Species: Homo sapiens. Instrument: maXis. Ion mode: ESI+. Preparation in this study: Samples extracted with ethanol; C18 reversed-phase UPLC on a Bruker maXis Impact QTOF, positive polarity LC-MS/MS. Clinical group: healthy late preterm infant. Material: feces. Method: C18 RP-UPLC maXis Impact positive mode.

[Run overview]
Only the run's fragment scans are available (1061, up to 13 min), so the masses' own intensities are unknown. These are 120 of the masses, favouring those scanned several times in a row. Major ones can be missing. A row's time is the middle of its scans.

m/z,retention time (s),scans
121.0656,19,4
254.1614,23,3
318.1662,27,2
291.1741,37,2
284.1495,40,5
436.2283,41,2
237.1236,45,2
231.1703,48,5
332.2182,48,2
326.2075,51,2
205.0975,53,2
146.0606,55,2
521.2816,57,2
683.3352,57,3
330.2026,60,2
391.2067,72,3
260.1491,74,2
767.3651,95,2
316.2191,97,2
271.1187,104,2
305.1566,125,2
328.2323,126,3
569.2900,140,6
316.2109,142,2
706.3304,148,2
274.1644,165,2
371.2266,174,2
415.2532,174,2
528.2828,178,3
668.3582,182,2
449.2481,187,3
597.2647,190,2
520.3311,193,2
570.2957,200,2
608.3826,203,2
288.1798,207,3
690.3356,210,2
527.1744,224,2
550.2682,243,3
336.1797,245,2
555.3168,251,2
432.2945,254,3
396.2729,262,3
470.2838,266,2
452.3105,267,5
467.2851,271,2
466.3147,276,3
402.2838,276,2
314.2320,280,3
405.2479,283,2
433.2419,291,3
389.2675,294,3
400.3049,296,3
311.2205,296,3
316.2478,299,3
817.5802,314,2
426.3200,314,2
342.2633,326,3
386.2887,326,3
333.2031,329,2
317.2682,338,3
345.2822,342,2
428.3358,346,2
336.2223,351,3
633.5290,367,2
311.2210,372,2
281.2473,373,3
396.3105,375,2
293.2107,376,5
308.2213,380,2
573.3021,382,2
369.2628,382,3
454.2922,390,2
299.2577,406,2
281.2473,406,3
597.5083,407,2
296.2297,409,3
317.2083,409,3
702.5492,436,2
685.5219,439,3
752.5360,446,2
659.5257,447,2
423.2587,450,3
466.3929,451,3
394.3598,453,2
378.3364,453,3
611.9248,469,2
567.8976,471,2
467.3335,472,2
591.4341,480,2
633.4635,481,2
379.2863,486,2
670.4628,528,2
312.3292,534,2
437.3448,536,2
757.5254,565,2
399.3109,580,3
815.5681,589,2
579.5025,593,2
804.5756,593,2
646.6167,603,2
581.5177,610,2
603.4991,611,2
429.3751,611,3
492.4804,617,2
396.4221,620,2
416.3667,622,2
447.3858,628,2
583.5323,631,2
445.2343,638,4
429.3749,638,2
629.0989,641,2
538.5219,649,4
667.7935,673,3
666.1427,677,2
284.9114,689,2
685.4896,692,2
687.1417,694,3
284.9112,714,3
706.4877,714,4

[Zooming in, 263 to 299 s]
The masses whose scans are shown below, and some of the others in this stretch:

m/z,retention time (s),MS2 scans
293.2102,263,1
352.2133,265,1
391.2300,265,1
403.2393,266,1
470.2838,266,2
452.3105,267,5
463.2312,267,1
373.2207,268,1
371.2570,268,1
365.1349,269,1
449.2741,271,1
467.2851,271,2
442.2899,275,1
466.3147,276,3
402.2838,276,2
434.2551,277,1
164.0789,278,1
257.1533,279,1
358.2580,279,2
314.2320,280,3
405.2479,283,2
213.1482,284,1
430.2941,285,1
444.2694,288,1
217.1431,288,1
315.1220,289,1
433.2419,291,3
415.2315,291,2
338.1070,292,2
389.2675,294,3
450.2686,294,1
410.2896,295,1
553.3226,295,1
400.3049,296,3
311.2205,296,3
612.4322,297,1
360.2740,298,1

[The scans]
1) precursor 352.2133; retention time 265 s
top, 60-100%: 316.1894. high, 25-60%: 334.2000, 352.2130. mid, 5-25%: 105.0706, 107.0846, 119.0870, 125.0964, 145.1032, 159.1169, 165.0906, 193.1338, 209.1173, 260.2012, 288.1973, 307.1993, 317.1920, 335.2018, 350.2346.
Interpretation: Best ion formula, uncertain: C19H30NO5+. A better scan would help confirm this.
Fragment ions:
  105.0706 C8H9+
  119.0870 C9H11+
  125.0964 C8H13O+
  159.1169 C12H15+ loss of C7H15NO5
  165.0906 C10H13O2+ loss of C9H17NO3
  209.1173 C12H17O3+ loss of C7H13NO2
  260.2012 C17H26NO+ loss of C2H4O4
  288.1973 C18H26NO2+ loss of CH2O2 + H2O
  316.1894 C19H26NO3+ loss of 2 H2O
  334.2000 C19H28NO4+ loss of H2O
  352.2130 precursor

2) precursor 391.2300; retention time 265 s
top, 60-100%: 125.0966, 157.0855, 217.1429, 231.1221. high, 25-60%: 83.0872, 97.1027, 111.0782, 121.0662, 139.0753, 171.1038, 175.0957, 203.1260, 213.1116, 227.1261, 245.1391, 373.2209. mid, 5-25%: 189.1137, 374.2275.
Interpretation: Neutral losses: H2O to 373.2209. Small ions: 121.0662 C8H9O+, 97.1027 C7H13+. No formula scored well. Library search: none.

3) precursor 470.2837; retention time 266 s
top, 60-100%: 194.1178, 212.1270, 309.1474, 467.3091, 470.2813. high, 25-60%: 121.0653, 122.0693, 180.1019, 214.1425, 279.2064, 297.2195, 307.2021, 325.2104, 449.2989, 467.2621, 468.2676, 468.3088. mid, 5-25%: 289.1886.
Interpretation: No formula scored well. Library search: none.

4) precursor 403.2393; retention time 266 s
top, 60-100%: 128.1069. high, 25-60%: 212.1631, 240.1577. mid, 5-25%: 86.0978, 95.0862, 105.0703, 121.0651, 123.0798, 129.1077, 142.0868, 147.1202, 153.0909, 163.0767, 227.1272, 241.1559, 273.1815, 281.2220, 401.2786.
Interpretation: Small ions: 105.0703 C8H9+, 95.0862 C7H11+, 86.0978 C5H12N+. No formula scored well. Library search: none.

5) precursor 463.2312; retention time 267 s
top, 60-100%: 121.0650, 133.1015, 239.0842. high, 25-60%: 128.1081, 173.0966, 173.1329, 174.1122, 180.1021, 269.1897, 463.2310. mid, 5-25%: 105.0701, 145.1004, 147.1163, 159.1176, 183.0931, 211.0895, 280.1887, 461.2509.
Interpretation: Best ion formula, uncertain: C25H35O8+. A better scan would help confirm this.
Possible structures for C25H34O8 [M+H]+ (probability):
  6-dehydrotestosterone 17-glucosiduronic acid, CC12CCC(=O)C=C1C=CC1C2CCC2(C)C(OC3OC(C(=O)O)C(O)C(O)C3O)CCC12: 0.20
  CC(=O)OC1CCC2C3CCC4=CC(=O)CCC4(C)C3C(OC(=O)CCOC(=O)O)CC12C: 0.04
  CC12CCC3C(CC=C4C=C(OC5OC(C(=O)O)C(O)C(O)C5O)CCC43C)C1CCC2=O: 0.03
  something else: 0.73
Fragment ions:
  105.0701 C8H9+
  121.0650 C8H9O+
  133.1015 C10H13+
  147.1163 C11H15+
  159.1176 C12H15+
  173.0966 C12H13O+
  173.1329 C13H17+
  269.1897 C19H25O+ loss of C6H10O7
  463.2310 precursor

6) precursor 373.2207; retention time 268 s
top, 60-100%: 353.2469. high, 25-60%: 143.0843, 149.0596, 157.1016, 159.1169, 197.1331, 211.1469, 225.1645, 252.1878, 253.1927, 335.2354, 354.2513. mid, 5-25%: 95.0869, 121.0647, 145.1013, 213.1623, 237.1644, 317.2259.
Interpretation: Best ion formula, uncertain: C19H33O7+. This ion alone may not settle the call.

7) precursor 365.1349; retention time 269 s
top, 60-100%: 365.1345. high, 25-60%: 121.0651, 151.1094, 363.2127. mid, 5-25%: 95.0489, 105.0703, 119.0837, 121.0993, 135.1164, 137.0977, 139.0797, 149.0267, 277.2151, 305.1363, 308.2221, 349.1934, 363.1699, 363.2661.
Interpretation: Best ion formula, uncertain: C20H22NaO5+.

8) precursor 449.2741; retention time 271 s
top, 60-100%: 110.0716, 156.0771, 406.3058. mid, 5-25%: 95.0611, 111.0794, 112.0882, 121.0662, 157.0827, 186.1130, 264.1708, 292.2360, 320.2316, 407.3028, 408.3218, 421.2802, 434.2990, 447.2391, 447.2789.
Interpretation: Best ion formula, uncertain: C23H37N4O5+.
Fragment ions:
  95.0611 C5H7N2+
  110.0716 C5H8N3+
  112.0882 C5H10N3+
  121.0662 C8H9O+
  156.0771 C6H10N3O2+
  186.1130 C9H16NO3+
  264.1708 C14H22N3O2+ loss of C9H15NO3
  421.2802 C22H37N4O4+ loss of CO

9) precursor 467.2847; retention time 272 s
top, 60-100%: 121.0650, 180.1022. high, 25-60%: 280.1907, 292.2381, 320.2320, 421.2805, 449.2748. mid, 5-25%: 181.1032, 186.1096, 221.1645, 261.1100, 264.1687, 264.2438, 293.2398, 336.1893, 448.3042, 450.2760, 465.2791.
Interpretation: Best ion formula, uncertain: C23H39N4O6+. This ion alone may not settle the call.
Fragment ions:
  121.0650 C8H9O+
  180.1022 C10H14NO2+
  221.1645 C13H21N2O+
  261.1100 C10H17N2O6+
  264.2438 C16H30N3+
  280.1907 C16H26NO3+ loss of C7H13N3O3
  292.2381 C17H30N3O+ loss of C6H9NO5
  421.2805 C22H37N4O4+ loss of CH2O2
  449.2748 C23H37N4O5+ loss of H2O

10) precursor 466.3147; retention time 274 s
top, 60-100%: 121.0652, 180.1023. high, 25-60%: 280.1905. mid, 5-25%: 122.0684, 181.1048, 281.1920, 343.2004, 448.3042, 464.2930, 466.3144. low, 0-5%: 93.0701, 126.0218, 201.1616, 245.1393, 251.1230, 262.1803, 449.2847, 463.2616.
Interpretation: Best ion formula, uncertain: C26H44NO6+.
Fragment ions:
  121.0652 C8H9O+
  180.1023 C10H14NO2+
  262.1803 C16H24NO2+
  280.1905 C16H26NO3+ loss of C10H18O3
  448.3042 C26H42NO5+ loss of H2O
  466.3144 precursor

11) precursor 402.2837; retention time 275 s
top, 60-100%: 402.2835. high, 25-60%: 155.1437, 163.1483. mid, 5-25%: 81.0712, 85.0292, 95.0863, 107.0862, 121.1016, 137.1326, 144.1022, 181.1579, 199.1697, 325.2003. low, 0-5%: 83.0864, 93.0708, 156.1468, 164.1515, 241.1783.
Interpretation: Likely formula C21H39NO6 ([M+H]+, ion C21H40NO6+).
Fragment ions:
  81.0712 C6H9+
  83.0864 C6H11+
  85.0292 C4H5O2+
  93.0708 C7H9+
  95.0863 C7H11+
  107.0862 C8H11+
  121.1016 C9H13+
  137.1326 C10H17+
  144.1022 C7H14NO2+
  155.1437 C10H19O+
  163.1483 C12H19+
  181.1579 C12H21O+
  199.1697 C12H23O2+
  325.2003 C18H29O5+
  402.2835 precursor

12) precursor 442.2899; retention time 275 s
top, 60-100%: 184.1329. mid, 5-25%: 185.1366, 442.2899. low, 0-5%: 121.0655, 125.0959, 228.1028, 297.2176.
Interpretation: Tentative formulas, best first: C22H40N3O6+, score 0.10. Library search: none.

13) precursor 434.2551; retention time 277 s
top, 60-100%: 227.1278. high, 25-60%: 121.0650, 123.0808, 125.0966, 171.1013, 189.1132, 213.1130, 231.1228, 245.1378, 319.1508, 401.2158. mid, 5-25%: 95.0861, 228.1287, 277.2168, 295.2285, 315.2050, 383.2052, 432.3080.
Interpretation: Likely formula C21H39NO6S ([M+H]+, ion C21H40NO6S+). A better scan would help confirm this.
Fragment ions:
  95.0861 C7H11+
  121.0650 C8H9O+
  123.0808 C8H11O+
  125.0966 C8H13O+
  171.1013 C9H15O3+
  189.1132 C9H17O4+
  213.1130 C11H17O4+
  227.1278 C12H19O4+
  231.1228 C11H19O5+
  245.1378 C12H21O5+ loss of C9H19NOS
  277.2168 C18H29O2+
  295.2285 C18H31O3+ loss of C3H9NO3S

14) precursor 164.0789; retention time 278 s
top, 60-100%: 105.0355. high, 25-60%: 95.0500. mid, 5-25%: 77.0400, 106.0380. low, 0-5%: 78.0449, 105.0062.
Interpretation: The ion is C10H11O2+. The selected precursor is its M+1 isotope peak.

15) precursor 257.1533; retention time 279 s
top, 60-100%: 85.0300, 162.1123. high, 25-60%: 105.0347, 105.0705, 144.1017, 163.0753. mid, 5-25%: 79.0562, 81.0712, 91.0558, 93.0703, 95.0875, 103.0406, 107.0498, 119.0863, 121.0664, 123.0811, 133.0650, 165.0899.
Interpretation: The ion is C17H21O2+. A better scan would help confirm this. Much of the strong signal is not assigned to this ion.

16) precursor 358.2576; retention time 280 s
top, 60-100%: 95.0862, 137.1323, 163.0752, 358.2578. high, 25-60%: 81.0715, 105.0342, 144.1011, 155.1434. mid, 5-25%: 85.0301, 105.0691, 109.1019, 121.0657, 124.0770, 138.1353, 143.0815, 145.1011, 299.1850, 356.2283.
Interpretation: Best ion formula, uncertain: C19H36NO5+.
Fragment ions:
  95.0862 C7H11+
  105.0342 C7H5O+
  105.0691 C8H9+
  109.1019 C8H13+
  121.0657 C8H9O+
  124.0770 C7H10NO+
  137.1323 C10H17+
  145.1011 C11H13+
  155.1434 C10H19O+
  163.0752 C10H11O2+
  299.1850 C16H27O5+ loss of C3H9N
  358.2578 precursor

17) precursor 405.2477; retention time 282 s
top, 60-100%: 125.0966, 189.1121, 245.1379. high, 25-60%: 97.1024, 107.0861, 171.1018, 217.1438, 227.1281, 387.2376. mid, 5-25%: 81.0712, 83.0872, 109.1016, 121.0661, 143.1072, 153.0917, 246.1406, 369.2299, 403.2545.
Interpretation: Best ion formula, uncertain: C20H37O8+.
Fragment ions:
  81.0712 C6H9+
  97.1024 C7H13+
  107.0861 C8H11+
  109.1016 C8H13+
  121.0661 C8H9O+
  125.0966 C8H13O+
  143.1072 C8H15O2+
  153.0917 C9H13O2+
  171.1018 C9H15O3+
  189.1121 C9H17O4+
  217.1438 C11H21O4+ loss of C9H16O4
  227.1281 C12H19O4+ loss of C8H18O4
  245.1379 C12H21O5+ loss of C8H16O3
  369.2299 C20H33O6+ loss of 2 H2O
  387.2376 C20H35O7+ loss of H2O

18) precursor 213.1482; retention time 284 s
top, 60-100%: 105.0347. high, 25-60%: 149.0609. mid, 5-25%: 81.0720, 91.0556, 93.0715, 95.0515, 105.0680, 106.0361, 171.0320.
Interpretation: Best ion formula, uncertain: C12H21O3+. This ion alone may not settle the call.
Fragment ions:
  91.0556 C7H7+
  105.0347 C7H5O+

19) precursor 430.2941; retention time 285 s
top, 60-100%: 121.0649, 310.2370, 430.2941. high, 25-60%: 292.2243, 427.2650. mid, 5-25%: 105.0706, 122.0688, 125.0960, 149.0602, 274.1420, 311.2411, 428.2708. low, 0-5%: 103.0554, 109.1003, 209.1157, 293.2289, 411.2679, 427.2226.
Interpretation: Best ion formula, uncertain: C26H40NO4+.
Fragment ions:
  103.0554 C8H7+
  105.0706 C8H9+
  121.0649 C8H9O+
  125.0960 C8H13O+
  149.0602 C9H9O2+
  310.2370 C18H32NO3+ loss of C8H8O
  430.2941 precursor

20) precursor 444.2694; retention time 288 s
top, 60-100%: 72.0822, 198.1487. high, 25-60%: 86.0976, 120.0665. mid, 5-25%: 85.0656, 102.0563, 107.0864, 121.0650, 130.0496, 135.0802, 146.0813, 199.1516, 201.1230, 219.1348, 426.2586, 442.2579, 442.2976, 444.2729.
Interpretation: Best ion formula, uncertain: C21H38N3O7+.
Fragment ions:
  72.0822 C4H10N+
  85.0656 C5H9O+
  86.0976 C5H12N+
  102.0563 C4H8NO2+
  107.0864 C8H11+
  120.0665 C4H10NO3+
  121.0650 C8H9O+
  130.0496 C5H8NO3+
  135.0802 C9H11O+
  146.0813 C6H12NO3+
  198.1487 C11H20NO2+
  201.1230 C9H17N2O3+
  219.1348 C9H19N2O4+
  426.2586 C21H36N3O6+ loss of H2O
  444.2729 precursor

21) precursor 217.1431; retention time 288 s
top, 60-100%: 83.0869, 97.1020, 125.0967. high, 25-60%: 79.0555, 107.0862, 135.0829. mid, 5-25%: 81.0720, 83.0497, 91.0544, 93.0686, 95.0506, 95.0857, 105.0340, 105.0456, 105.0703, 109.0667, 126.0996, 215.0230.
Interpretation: Tentatively the lipid MG 8:0;O (C11H22O5, [M+H-H2O]+).
Fragment ions:
  79.0555 C6H7+
  83.0497 C5H7O+ loss of C6H14O3
  83.0869 C6H11+ loss of C5H10O4
  91.0544 C7H7+
  95.0506 C6H7O+
  95.0857 C7H11+ loss of C4H10O4
  97.1020 C7H13+ loss of C4H8O4
  105.0340 C7H5O+
  105.0703 C8H9+
  107.0862 C8H11+
  125.0967 C8H13O+ loss of C3H8O3

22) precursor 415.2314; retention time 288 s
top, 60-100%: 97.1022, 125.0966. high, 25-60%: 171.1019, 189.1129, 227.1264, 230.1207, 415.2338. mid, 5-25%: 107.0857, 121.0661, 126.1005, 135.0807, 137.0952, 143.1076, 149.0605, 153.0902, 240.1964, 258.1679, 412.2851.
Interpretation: Likely formula C21H34O8 ([M+H]+, ion C21H35O8+).
Fragment ions:
  97.1022 C7H13+
  107.0857 C8H11+
  121.0661 C8H9O+
  125.0966 C8H13O+
  135.0807 C9H11O+
  143.1076 C8H15O2+
  149.0605 C9H9O2+
  171.1019 C9H15O3+
  189.1129 C9H17O4+
  415.2338 precursor

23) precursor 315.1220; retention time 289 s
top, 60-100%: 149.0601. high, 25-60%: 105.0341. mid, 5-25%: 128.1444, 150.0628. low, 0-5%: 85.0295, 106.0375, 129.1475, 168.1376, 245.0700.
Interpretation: Tentatively Diethylene glycol dibenzoate, O=C(OCCOCCOC(=O)c1ccccc1)c1ccccc1 (C18H18O5, [M+H]+).
Possible structures for C18H18O5 [M+H]+ (probability):
  Diethylene glycol dibenzoate, O=C(OCCOCCOC(=O)c1ccccc1)c1ccccc1: 0.55
  something else: 0.45
Fragment ions:
  105.0341 C7H5O+
  149.0601 C9H9O2+ loss of C9H10O3

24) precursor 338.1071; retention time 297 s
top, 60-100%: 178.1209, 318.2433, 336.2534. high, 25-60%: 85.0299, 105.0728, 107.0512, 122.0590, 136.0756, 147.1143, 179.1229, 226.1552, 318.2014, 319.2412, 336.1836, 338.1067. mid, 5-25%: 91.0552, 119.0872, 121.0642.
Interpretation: Small ions: 91.0552 C7H7+. Possible markers: 91.0552 (benzyl or tropylium). No formula scored well. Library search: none.

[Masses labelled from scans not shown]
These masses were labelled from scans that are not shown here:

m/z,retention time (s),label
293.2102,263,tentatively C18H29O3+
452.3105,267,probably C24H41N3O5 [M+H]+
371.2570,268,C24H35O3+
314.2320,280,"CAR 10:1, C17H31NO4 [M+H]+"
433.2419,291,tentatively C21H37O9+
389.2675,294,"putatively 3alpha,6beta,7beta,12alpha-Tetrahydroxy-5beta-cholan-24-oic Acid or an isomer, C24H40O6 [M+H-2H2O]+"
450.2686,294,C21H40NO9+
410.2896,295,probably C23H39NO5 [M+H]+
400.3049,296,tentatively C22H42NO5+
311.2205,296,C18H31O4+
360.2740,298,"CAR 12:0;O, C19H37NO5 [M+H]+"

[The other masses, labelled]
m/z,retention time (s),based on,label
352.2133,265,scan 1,tentatively C19H30NO5+
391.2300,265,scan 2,not assigned
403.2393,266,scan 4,not assigned
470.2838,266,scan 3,not assigned
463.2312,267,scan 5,tentatively C25H35O8+
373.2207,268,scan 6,tentatively C19H33O7+
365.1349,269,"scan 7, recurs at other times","tentatively C20H22NaO5+ (perhaps background, or a peak's tail)"
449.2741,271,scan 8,tentatively C23H37N4O5+
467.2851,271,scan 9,tentatively C23H39N4O6+
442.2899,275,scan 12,not assigned
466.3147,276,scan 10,tentatively C26H44NO6+
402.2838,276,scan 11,probably C21H39NO6 [M+H]+
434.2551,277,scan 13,probably C21H39NO6S [M+H]+
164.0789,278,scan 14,perhaps an isotope peak of C10H11O2+
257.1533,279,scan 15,probably C17H21O2+ (the spectrum may be mixed)
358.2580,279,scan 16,tentatively C19H36NO5+
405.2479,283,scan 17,tentatively C20H37O8+
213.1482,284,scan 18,tentatively C12H21O3+
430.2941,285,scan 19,tentatively C26H40NO4+
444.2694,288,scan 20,tentatively C21H38N3O7+
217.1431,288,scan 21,"tentatively MG 8:0;O, C11H22O5 [M+H-H2O]+"
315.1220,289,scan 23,"tentatively Diethylene glycol dibenzoate, C18H18O5 [M+H]+, usually a lab contaminant"
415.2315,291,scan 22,probably C21H34O8 [M+H]+
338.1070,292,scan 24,not assigned
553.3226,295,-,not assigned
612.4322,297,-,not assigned